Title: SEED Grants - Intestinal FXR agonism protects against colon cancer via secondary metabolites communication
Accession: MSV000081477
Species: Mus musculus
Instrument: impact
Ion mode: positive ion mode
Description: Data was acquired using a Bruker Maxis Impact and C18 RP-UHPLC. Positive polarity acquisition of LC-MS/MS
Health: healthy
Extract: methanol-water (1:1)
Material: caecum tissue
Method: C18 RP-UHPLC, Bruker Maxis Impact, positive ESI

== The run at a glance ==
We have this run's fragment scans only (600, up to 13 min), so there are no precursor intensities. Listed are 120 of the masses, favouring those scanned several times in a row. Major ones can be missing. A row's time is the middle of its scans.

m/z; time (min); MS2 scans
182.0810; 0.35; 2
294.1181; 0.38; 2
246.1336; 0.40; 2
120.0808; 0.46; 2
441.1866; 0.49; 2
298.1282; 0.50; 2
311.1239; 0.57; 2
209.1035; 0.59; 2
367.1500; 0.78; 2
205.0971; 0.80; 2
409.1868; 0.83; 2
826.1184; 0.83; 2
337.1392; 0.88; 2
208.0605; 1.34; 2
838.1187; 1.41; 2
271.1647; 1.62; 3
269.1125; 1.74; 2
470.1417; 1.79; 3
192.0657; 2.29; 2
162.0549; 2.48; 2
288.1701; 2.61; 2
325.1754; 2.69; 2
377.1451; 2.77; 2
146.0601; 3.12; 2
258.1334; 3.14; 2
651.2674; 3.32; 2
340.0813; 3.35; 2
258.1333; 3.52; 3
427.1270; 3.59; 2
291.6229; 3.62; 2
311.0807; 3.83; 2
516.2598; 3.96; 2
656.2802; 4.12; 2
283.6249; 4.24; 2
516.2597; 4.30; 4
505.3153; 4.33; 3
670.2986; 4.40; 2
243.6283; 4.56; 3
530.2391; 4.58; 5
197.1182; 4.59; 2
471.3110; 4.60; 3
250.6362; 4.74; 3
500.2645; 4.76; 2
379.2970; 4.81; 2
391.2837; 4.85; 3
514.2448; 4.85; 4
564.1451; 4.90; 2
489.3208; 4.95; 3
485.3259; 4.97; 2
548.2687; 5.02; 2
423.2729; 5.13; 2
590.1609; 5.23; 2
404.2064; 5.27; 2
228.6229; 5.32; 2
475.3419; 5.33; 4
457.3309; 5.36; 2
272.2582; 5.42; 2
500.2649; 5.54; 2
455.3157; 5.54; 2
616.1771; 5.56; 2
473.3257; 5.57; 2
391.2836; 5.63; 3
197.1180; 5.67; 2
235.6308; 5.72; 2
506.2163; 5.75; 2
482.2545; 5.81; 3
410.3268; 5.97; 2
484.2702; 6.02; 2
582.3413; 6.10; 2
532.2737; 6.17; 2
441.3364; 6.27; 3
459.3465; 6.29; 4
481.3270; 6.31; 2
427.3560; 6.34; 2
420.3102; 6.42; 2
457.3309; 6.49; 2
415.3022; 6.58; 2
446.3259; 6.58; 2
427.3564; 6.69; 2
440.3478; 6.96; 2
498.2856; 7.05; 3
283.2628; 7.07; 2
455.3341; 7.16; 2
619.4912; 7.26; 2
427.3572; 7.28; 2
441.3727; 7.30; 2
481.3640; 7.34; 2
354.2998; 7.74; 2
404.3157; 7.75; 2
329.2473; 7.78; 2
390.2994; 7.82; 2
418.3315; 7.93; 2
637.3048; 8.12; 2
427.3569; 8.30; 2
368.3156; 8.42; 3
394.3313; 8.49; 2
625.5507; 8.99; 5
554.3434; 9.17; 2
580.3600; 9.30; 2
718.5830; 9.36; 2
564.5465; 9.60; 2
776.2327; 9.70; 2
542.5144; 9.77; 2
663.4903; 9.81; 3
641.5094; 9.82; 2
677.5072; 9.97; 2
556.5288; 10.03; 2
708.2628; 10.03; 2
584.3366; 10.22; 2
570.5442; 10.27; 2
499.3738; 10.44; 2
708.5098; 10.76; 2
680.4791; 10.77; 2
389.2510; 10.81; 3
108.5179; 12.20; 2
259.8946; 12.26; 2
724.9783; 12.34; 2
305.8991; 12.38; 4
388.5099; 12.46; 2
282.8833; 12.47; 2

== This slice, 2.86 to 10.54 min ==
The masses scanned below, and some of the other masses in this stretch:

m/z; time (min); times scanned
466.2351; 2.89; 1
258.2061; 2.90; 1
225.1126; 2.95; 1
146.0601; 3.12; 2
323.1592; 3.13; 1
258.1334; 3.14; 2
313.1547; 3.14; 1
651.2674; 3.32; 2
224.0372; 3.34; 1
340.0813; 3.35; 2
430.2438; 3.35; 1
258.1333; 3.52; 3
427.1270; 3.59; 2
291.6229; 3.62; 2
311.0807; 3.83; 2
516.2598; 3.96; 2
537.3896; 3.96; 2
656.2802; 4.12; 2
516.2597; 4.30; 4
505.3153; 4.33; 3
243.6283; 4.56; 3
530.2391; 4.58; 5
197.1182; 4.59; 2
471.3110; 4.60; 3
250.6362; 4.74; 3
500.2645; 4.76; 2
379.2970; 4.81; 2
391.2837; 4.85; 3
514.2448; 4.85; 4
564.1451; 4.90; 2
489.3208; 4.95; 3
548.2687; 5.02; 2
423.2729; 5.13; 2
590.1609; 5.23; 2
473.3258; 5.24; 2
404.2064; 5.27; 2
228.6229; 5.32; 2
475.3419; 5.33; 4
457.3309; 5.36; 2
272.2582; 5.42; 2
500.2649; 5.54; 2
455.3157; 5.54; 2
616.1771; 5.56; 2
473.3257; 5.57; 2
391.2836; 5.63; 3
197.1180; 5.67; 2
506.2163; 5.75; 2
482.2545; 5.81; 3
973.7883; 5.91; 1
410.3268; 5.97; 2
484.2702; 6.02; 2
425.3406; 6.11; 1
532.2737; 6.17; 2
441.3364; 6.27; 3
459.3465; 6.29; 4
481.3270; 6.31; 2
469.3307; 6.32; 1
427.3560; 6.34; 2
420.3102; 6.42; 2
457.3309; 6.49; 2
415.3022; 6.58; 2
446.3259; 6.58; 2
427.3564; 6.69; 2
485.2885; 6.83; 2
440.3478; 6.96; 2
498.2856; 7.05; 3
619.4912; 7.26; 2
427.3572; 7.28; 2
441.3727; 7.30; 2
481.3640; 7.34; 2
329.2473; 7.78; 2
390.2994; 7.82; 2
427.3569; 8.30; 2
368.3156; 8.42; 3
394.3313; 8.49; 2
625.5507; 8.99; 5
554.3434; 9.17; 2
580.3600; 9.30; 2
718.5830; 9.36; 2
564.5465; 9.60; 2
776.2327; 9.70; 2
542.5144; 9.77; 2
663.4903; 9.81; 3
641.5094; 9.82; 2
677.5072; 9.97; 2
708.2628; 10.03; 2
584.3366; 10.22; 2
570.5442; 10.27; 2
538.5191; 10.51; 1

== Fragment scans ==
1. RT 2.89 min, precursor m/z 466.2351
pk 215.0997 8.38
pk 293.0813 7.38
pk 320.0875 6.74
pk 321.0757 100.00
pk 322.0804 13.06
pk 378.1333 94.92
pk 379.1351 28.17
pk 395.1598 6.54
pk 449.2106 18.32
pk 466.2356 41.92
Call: Ion formula probably C26H32N3O5+. This scan alone may not settle the call.
Peaks: 466.2356: C26H32N3O5+ (precursor); 395.1598: C22H23N2O5+; 378.1333: C22H20NO5+; 321.0757: C19H13O5+; 293.0813: C18H13O4+

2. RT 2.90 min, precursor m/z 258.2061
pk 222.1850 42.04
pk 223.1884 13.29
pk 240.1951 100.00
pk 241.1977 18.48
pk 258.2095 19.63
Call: The ion is C14H28NO3+. This scan alone may not settle the call.
Peaks: 258.2095: C14H28NO3+ (precursor); 240.1951: C14H26NO2+; 222.1850: C14H24NO+

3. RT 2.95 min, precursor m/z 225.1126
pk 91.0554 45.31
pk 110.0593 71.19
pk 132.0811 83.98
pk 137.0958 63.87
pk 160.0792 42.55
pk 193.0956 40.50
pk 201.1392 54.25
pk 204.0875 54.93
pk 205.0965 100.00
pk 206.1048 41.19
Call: Ion formula probably C12H17O4+. This scan alone may not settle the call. Some main peaks are unassigned, so the spectrum may be mixed.

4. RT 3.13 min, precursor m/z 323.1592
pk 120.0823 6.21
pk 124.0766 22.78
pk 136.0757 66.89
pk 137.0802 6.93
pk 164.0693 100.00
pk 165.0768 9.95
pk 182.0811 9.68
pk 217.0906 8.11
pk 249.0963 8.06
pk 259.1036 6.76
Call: The ion is C16H23N2O5+. This scan alone may not settle the call.

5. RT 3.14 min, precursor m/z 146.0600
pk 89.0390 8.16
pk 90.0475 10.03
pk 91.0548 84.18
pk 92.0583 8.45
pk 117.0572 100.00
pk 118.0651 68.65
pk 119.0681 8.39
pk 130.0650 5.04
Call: The ion is C9H8NO+.
Peaks: 118.0651: C8H8N+; 117.0572: C8H7N+•; 91.0548: C7H7+; 89.0390: C7H5+

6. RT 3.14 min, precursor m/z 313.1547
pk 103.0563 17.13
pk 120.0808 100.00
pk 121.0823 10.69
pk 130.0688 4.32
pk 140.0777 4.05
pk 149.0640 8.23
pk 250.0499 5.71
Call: [M+H]+ of C18H20N2O3; a weak lead is Phe-Phe, NC(Cc1ccccc1)C(=O)NC(Cc1ccccc1)C(=O)O or something close to it.
Peaks: 120.0808: C8H10N+

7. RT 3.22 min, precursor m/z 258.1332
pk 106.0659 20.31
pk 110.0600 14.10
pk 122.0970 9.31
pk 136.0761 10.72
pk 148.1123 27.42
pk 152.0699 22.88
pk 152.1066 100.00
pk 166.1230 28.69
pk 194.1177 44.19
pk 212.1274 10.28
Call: Ion C12H20NO5+, likely [M+H]+ of C12H19NO5; structure open.
Peaks: 212.1274: C11H18NO3+; 194.1177: C11H16NO2+; 166.1230: C10H16NO+; 152.1066: C9H14NO+; 152.0699: C8H10NO2+; 148.1123: C10H14N+; 136.0761: C8H10NO+; 122.0970: C8H12N+; 110.0600: C6H8NO+; 106.0659: C7H8N+

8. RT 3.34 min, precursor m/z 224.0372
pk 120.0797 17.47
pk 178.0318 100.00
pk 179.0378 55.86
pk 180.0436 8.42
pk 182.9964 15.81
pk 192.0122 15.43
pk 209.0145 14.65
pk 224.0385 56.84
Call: Ion C10H10NO3S+, likely [M+H]+ of C10H9NO3S; structure open. This scan alone may not settle the call.
Peaks: 224.0385: C10H10NO3S+ (precursor); 209.0145: C9H7NO3S+•; 192.0122: C9H6NO2S+; 178.0318: C9H8NOS+

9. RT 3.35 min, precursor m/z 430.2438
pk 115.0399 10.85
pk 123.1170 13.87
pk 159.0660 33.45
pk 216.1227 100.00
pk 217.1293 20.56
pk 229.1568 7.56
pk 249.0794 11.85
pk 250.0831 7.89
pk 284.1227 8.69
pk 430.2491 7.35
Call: [M+H]+ of C21H35NO8; best candidate, uncertain: COC(=O)CCC(=O)OCCN1C(C)(C)CC(OC(=O)CCC(=O)OC)CC1(C)C. Class: Carboxylic acids and derivatives. This scan alone may not settle the call.
Candidates for C21H35NO8 [M+H]+, with the chance of each: COC(=O)CCC(=O)OCCN1C(C)(C)CC(OC(=O)CCC(=O)OC)CC1(C)C: 0.62; other: 0.38
Peaks: 216.1227: C10H18NO4+; 159.0660: C7H11O4+; 123.1170: C9H15+; 115.0399: C5H7O3+

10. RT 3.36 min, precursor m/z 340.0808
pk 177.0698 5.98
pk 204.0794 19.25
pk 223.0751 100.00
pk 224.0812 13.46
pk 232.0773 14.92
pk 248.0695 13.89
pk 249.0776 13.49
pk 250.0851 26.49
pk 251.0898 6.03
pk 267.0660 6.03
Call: Tentative formulas, best first: C10H18N3O8S+ 0.40. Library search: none.

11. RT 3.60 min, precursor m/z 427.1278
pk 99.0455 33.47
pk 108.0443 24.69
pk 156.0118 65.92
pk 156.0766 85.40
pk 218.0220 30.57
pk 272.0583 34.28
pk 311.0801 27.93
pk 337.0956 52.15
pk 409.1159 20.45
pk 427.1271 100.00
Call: Ion C17H23N4O7S+, likely [M+H]+ of C17H22N4O7S; structure open. Class: Benzene and substituted derivatives.
Peaks: 427.1271: C17H23N4O7S+ (precursor); 337.0956: C14H17N4O4S+; 311.0801: C12H15N4O4S+; 272.0583: C11H14NO5S+; 156.0766: C6H10N3O2+; 156.0118: C6H6NO2S+; 108.0443: C6H6NO+

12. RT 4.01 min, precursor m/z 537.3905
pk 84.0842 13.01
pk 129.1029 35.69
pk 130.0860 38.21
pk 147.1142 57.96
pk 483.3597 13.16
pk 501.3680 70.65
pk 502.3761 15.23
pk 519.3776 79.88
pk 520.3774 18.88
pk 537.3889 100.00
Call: Ion C30H53N2O6+, likely [M+H]+ of C30H52N2O6; structure open. Class: Steroids and steroid derivatives.
Peaks: 537.3889: C30H53N2O6+ (precursor); 519.3776: C30H51N2O5+; 502.3761: C30H50N2O4+•; 501.3680: C30H49N2O4+; 483.3597: C30H47N2O3+; 130.0860: C6H12NO2+; 129.1029: C6H13N2O+

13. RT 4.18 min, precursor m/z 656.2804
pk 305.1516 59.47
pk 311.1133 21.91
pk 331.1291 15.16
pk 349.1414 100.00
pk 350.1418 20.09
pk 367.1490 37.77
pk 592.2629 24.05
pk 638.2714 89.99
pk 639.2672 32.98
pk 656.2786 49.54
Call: Formula only (level 4): C32H36F3N7O5, [M+H]+.
Peaks: 656.2786: C32H37F3N7O5+ (precursor); 638.2714: C32H35F3N7O4+; 592.2629: C31H33F3N7O2+; 311.1133: C16H15N4O3+

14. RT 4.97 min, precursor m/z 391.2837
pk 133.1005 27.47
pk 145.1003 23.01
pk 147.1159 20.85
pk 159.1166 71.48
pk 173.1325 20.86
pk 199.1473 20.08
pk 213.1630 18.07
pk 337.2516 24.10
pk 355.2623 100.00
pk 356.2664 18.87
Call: Ion C24H39O4+, likely [M+H]+ of C24H38O4; structure open. Class: Steroids and steroid derivatives.
Candidates, with the chance of each: CC(CCC(=O)O)C1CCC2C3CC(=O)C4CC(O)CCC4(C)C3CCC12C as [M+H]+: 0.16; 3beta,7beta-Dihydroxychol-5-en-24-oic Acid, CC(CCC(=O)O)C1CCC2C3C(O)C=C4CC(O)CCC4(C)C3CCC12C as [M+H]+: 0.06; Muricholic acid, CC(CCC(=O)O)C1CCC2C3C(O)C(O)C4CC(O)CCC4(C)C3CCC12C as [M+H-H2O]+: 0.04; 12alpha-hydroxy-3-oxo-5beta-cholan-24-oate, CC(CCC(=O)O)C1CCC2C3CCC4CC(=O)CCC4(C)C3CC(O)C12C as [M+H]+: 0.04; other: 0.70
Peaks: 355.2623: C24H35O2+; 337.2516: C24H33O+; 213.1630: C16H21+; 199.1473: C15H19+; 173.1325: C13H17+; 159.1166: C12H15+; 147.1159: C11H15+; 145.1003: C11H13+; 133.1005: C10H13+

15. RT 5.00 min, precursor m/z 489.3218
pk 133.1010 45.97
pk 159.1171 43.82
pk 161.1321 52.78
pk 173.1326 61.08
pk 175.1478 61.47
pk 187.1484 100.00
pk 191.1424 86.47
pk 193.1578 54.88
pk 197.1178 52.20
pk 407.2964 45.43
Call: Ion C29H45O6+, likely [M+H]+ of C29H44O6; structure open.
Candidates for C29H44O6 [M+H]+, with the chance of each: CC1(C)CCC2(C(=O)O)CCC3=C(CCC4C3(C)CCC3C4(C)CC(O)C(O)C3(C)C(=O)O)C2C1: 0.15; other: 0.85
Peaks: 197.1178: C11H17O3+; 193.1578: C13H21O+; 191.1424: C13H19O+; 187.1484: C14H19+; 175.1478: C13H19+; 173.1326: C13H17+; 161.1321: C12H17+; 159.1171: C12H15+; 133.1010: C10H13+

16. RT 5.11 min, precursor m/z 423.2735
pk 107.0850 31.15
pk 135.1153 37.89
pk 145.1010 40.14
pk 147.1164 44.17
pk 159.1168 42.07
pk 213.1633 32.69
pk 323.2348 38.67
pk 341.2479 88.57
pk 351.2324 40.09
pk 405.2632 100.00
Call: Ion C24H39O6+, likely [M+H]+ of C24H38O6; structure open.
Peaks: 405.2632: C24H37O5+; 351.2324: C24H31O2+; 341.2479: C23H33O2+; 213.1633: C16H21+; 159.1168: C12H15+; 147.1164: C11H15+; 145.1010: C11H13+; 107.0850: C8H11+

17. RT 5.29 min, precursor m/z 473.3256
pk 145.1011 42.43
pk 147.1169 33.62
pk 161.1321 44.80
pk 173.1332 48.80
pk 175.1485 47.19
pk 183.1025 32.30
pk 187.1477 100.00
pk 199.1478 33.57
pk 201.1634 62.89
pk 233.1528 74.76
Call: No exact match. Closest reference: ilexgeninA, CC1CCC2(C(=O)O)CCC3(C)C(=CCC4C5(C)CCC(O)C(C)(C(=O)O)C5CCC43C)C2C1(C)O ([M+H]+ 503.3367), shifted by -30.0106 (-CH2O). 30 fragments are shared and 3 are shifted. So [M+H]+ of C29H44O5. The link is tentative.
Peaks: 201.1634: C15H21+; 199.1478: C15H19+; 187.1477: C14H19+; 175.1485: C13H19+; 173.1332: C13H17+; 161.1321: C12H17+; 147.1169: C11H15+; 145.1011: C11H13+

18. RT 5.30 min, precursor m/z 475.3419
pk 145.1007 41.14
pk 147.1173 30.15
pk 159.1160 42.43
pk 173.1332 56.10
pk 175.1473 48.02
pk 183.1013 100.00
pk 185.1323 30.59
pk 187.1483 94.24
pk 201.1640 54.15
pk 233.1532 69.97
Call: Ion C29H47O5+, likely [M+H]+ of C29H46O5; structure open. Class: Prenol lipids.
Peaks: 233.1532: C15H21O2+; 201.1640: C15H21+; 187.1483: C14H19+; 185.1323: C14H17+; 183.1013: C10H15O3+; 175.1473: C13H19+; 173.1332: C13H17+; 159.1160: C12H15+; 147.1173: C11H15+; 145.1007: C11H13+

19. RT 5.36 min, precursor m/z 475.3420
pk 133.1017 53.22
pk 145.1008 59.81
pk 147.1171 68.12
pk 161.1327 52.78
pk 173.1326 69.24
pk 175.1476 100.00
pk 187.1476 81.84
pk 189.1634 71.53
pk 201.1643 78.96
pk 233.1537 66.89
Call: Ion C29H47O5+, likely [M+H]+ of C29H46O5; structure open. Class: Prenol lipids.
Peaks: 233.1537: C15H21O2+; 201.1643: C15H21+; 189.1634: C14H21+; 187.1476: C14H19+; 175.1476: C13H19+; 173.1326: C13H17+; 161.1327: C12H17+; 147.1171: C11H15+; 145.1008: C11H13+; 133.1017: C10H13+

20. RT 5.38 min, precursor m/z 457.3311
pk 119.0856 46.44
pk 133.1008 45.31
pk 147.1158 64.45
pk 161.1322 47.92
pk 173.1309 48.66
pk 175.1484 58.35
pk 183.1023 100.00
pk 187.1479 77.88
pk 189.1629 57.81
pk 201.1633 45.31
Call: The ion is C29H45O4+.
Candidates for C29H44O4 [M+H]+, with the chance of each: 30-Norhederagenin, C=C1CCC2(C(=O)O)CCC3(C)C(=CCC4C5(C)CCC(O)C(C)(CO)C5CCC43C)C2C1: 0.18; other: 0.82
Peaks: 201.1633: C15H21+; 189.1629: C14H21+; 187.1479: C14H19+; 183.1023: C10H15O3+; 175.1484: C13H19+; 161.1322: C12H17+; 133.1008: C10H13+; 119.0856: C9H11+

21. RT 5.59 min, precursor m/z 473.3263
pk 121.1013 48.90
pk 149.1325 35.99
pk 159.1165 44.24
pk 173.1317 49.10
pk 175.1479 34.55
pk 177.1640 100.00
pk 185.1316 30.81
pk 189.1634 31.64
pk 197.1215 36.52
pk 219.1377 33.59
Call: The ion is C29H45O5+.
Peaks: 219.1377: C14H19O2+; 189.1634: C14H21+; 185.1316: C14H17+; 177.1640: C13H21+; 175.1479: C13H19+; 173.1317: C13H17+; 159.1165: C12H15+; 149.1325: C11H17+; 121.1013: C9H13+

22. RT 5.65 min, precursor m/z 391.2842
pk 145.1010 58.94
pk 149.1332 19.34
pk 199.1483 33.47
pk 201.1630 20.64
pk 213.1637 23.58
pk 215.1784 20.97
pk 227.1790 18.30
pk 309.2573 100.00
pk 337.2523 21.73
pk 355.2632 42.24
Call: [M+H]+, C24H38O4, CC(CCC(=O)O)C1CCC2C3CCC4CC(O)CCC4(C)C3CC(=O)C12C, 12-Ketolithocholic acid [level 2]. (Lipids and lipid-like molecules / Steroids and steroid derivatives).
Peaks: 355.2632: C24H35O2+; 337.2523: C24H33O+; 309.2573: C23H33+; 227.1790: C17H23+; 213.1637: C16H21+; 201.1630: C15H21+; 199.1483: C15H19+; 149.1332: C11H17+; 145.1010: C11H13+

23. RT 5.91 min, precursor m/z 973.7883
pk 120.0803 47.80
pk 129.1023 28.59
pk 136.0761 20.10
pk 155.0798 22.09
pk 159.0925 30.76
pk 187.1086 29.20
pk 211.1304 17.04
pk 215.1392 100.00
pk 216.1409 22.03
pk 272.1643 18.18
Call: Low-mass fragments fit 136.0761 C8H10NO+, 129.1023 C6H13N2O+, 120.0803 C8H10N+. Possible markers: 136.0761 (tyrosine immonium), 120.0803 (phenylalanine immonium). No confident formula. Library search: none.

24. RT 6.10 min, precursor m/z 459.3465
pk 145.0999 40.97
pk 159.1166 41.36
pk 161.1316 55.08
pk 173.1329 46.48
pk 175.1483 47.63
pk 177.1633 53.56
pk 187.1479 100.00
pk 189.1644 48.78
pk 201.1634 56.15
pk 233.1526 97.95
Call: Ion C29H47O4+, likely [M+H]+ of C29H46O4; structure open. Class: Prenol lipids.
Peaks: 201.1634: C15H21+; 189.1644: C14H21+; 187.1479: C14H19+; 177.1633: C13H21+; 175.1483: C13H19+; 173.1329: C13H17+; 161.1316: C12H17+; 159.1166: C12H15+

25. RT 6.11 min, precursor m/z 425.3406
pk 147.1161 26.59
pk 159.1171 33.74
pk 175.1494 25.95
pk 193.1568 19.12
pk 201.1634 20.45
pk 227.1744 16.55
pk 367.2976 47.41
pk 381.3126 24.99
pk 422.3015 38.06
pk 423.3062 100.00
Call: Ion formula probably C29H45O2+.

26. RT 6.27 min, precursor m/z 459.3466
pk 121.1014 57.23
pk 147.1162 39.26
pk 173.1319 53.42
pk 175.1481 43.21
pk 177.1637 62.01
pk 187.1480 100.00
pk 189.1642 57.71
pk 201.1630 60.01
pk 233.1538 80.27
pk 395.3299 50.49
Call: Ion C29H47O4+, likely [M+H]+ of C29H46O4; structure open.
Peaks: 395.3299: C28H43O+; 233.1538: C15H21O2+; 201.1630: C15H21+; 189.1642: C14H21+; 187.1480: C14H19+; 177.1637: C13H21+; 175.1481: C13H19+; 173.1319: C13H17+; 147.1162: C11H15+; 121.1014: C9H13+

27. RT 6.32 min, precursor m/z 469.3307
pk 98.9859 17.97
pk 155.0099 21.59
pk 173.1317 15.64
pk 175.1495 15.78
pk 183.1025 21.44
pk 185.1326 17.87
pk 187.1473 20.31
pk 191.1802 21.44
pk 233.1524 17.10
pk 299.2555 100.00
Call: Ion formula probably C30H45O4+.

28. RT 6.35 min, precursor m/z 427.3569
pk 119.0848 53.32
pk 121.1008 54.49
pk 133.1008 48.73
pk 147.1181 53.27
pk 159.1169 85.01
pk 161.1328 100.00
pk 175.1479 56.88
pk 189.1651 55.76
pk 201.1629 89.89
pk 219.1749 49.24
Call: The ion is C29H47O2+.
Peaks: 219.1749: C15H23O+; 201.1629: C15H21+; 175.1479: C13H19+; 161.1328: C12H17+; 159.1169: C12H15+; 133.1008: C10H13+; 121.1008: C9H13+; 119.0848: C9H11+

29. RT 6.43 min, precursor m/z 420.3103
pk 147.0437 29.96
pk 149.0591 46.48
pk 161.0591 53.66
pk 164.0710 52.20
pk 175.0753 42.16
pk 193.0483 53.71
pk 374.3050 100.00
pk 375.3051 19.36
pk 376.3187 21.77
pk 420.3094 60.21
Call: Ion C25H42NO4+, likely [M+H]+ of C25H41NO4; structure open.
Candidates for C25H41NO4 [M+H]+, with the chance of each: CCCCCCCCCCCCCCCC1NC(C(=O)O)Cc2cc(O)c(O)cc21 (in silico): 0.16; other: 0.84
Peaks: 420.3094: C25H42NO4+ (precursor); 374.3050: C24H40NO2+; 175.0753: C11H11O2+; 164.0710: C9H10NO2+; 161.0591: C10H9O2+; 149.0591: C9H9O2+; 147.0437: C9H7O2+

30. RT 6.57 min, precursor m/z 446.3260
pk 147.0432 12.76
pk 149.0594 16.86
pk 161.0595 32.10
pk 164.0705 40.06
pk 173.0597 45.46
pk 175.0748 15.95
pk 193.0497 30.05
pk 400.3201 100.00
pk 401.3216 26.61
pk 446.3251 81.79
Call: The ion is C27H44NO4+.
Peaks: 446.3251: C27H44NO4+ (precursor); 400.3201: C26H42NO2+; 193.0497: C10H9O4+; 175.0748: C11H11O2+; 173.0597: C11H9O2+; 164.0705: C9H10NO2+; 161.0595: C10H9O2+; 149.0594: C9H9O2+; 147.0432: C9H7O2+

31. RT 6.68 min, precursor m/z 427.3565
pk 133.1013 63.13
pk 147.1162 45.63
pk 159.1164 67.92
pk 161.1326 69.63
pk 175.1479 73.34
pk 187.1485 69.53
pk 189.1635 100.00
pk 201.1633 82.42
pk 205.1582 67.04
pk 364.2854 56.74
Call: The ion is C29H47O2+.
Peaks: 205.1582: C14H21O+; 201.1633: C15H21+; 189.1635: C14H21+; 187.1485: C14H19+; 175.1479: C13H19+; 161.1326: C12H17+; 159.1164: C12H15+; 147.1162: C11H15+; 133.1013: C10H13+

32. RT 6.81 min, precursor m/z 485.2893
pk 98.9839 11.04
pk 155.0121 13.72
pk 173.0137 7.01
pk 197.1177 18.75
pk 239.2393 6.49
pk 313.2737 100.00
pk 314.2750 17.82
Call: C22H45O9P, [M+H]+: LPG 16:0 or an isomer (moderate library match). Branching and the place of the chain on the backbone are not determined.
Peaks: 313.2737: C19H37O3+

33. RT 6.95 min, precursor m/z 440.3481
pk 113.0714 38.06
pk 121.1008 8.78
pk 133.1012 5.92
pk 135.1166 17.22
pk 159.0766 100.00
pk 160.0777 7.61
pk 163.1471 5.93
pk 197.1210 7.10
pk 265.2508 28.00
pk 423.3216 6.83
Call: Tentative: FA 18:1 amide of citrulline (C24H45N3O4, [M+H]+). Double-bond position and branching are not determined. Belongs to N-acyl amide.
Peaks: 423.3216: C24H43N2O4+; 163.1471: C12H19+; 159.0766: C6H11N2O3+; 135.1166: C10H15+; 121.1008: C9H13+; 113.0714: C5H9N2O+

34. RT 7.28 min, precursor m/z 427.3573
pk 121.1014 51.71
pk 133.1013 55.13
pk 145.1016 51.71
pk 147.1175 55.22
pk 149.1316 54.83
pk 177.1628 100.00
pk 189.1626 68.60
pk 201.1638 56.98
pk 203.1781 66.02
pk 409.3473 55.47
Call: The ion is C29H47O2+.
Peaks: 409.3473: C29H45O+; 201.1638: C15H21+; 177.1628: C13H21+; 149.1316: C11H17+; 147.1175: C11H15+; 145.1016: C11H13+; 133.1013: C10H13+; 121.1014: C9H13+

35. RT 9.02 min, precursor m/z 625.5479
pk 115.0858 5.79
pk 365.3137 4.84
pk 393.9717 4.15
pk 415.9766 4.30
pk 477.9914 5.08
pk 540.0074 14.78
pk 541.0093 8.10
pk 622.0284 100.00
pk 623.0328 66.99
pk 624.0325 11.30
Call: The ion is C37H73N2O5+. Some main peaks are unassigned, so the spectrum may be mixed.

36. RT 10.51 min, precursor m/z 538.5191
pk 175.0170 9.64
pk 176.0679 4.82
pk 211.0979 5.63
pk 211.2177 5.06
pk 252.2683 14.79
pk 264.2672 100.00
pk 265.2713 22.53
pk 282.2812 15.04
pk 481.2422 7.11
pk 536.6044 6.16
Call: The ion is C34H68NO3+. This scan alone may not settle the call.

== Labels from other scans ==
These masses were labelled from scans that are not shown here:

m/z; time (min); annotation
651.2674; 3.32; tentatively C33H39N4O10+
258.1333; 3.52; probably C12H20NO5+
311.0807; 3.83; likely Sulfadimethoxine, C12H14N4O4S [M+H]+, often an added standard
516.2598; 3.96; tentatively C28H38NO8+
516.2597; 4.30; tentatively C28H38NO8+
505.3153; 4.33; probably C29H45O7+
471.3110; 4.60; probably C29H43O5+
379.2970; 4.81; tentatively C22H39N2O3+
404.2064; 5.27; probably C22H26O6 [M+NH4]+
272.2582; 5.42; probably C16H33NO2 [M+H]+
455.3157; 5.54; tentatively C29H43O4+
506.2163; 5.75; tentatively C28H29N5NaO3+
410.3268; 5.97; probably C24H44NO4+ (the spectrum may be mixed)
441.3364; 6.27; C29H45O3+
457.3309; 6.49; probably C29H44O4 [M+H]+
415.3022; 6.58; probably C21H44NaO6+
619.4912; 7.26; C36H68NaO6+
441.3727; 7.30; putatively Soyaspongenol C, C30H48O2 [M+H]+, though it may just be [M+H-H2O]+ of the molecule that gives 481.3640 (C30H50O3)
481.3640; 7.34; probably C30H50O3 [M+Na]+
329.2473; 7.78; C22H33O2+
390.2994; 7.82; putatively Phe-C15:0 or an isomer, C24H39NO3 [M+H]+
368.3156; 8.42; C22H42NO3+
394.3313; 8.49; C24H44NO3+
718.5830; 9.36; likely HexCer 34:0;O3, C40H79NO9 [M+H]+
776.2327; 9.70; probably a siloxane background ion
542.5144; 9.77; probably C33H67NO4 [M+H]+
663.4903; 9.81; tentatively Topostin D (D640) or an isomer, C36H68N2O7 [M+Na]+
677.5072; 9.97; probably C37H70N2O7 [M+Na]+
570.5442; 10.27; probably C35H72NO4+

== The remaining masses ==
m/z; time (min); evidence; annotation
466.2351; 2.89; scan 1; tentatively C26H32N3O5+
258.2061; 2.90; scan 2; probably C14H28NO3+
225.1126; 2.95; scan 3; tentatively C12H17O4+ (the spectrum may be mixed)
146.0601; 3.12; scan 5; C9H8NO+
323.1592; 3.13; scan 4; probably C16H23N2O5+
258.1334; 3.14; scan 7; probably C12H19NO5 [M+H]+
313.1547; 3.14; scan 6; tentatively Phe-Phe or an isomer, C18H20N2O3 [M+H]+
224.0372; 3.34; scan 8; probably C10H9NO3S [M+H]+
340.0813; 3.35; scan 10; unassigned
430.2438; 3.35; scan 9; tentatively COC(=O)CCC(=O)OCCN1C(C)(C)CC(OC(=O)CCC(=O)OC)CC1(C)C, C21H35NO8 [M+H]+, usually a lab contaminant
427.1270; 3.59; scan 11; probably C17H22N4O7S [M+H]+
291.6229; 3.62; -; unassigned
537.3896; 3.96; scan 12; probably C30H52N2O6 [M+H]+
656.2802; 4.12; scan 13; probably C32H36F3N7O5 [M+H]+
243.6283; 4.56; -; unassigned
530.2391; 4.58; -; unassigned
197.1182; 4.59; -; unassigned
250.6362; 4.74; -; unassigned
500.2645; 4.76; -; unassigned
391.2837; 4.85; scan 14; probably C24H38O4 [M+H]+
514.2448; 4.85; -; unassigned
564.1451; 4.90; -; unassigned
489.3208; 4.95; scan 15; probably C29H44O6 [M+H]+
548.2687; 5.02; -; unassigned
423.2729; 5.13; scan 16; probably C24H38O6 [M+H]+
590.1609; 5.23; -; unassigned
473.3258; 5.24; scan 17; probably C29H44O5 [M+H]+
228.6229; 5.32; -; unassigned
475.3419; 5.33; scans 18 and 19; probably C29H46O5 [M+H]+
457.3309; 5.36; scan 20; C29H45O4+
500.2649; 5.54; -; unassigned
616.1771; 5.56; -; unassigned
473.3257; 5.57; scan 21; C29H45O5+
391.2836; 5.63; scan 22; putatively 12-Ketolithocholic acid, C24H38O4 [M+H]+
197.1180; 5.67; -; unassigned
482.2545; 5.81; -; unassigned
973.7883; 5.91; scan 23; unassigned
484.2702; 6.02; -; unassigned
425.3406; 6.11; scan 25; tentatively C29H45O2+
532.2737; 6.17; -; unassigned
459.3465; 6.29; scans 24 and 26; probably C29H46O4 [M+H]+
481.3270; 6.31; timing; probably [M+Na]+ of the molecule that gives 459.3465 (C29H46O4)
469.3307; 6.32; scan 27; tentatively C30H45O4+
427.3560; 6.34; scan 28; C29H47O2+
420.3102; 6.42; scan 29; probably C25H41NO4 [M+H]+
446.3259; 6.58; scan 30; C27H44NO4+
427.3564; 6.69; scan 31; C29H47O2+
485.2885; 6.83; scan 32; tentatively LPG 16:0 or an isomer, C22H45O9P [M+H]+
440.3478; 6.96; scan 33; tentatively FA 18:1 amide of citrulline or an isomer, C24H45N3O4 [M+H]+
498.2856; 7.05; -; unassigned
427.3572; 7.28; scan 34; C29H47O2+
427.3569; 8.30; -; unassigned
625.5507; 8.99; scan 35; probably C37H73N2O5+ (the spectrum may be mixed)
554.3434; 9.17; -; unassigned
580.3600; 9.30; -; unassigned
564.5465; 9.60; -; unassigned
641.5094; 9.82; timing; probably [M+H]+ of the molecule that gives 663.4903 (tentatively Topostin D (D640) or an isomer)
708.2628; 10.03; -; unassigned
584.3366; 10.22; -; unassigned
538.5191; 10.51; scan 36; probably C34H68NO3+

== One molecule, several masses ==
- At 6.29 min, 2 masses probably come from one molecule, C29H46O4: 459.3465 [M+H]+ and 481.3270 [M+Na]+.
- At 9.81 min, 2 masses probably come from one molecule, tentatively Topostin D (D640) or an isomer (C36H68N2O7): 663.4903 [M+Na]+ and 641.5094 [M+H]+.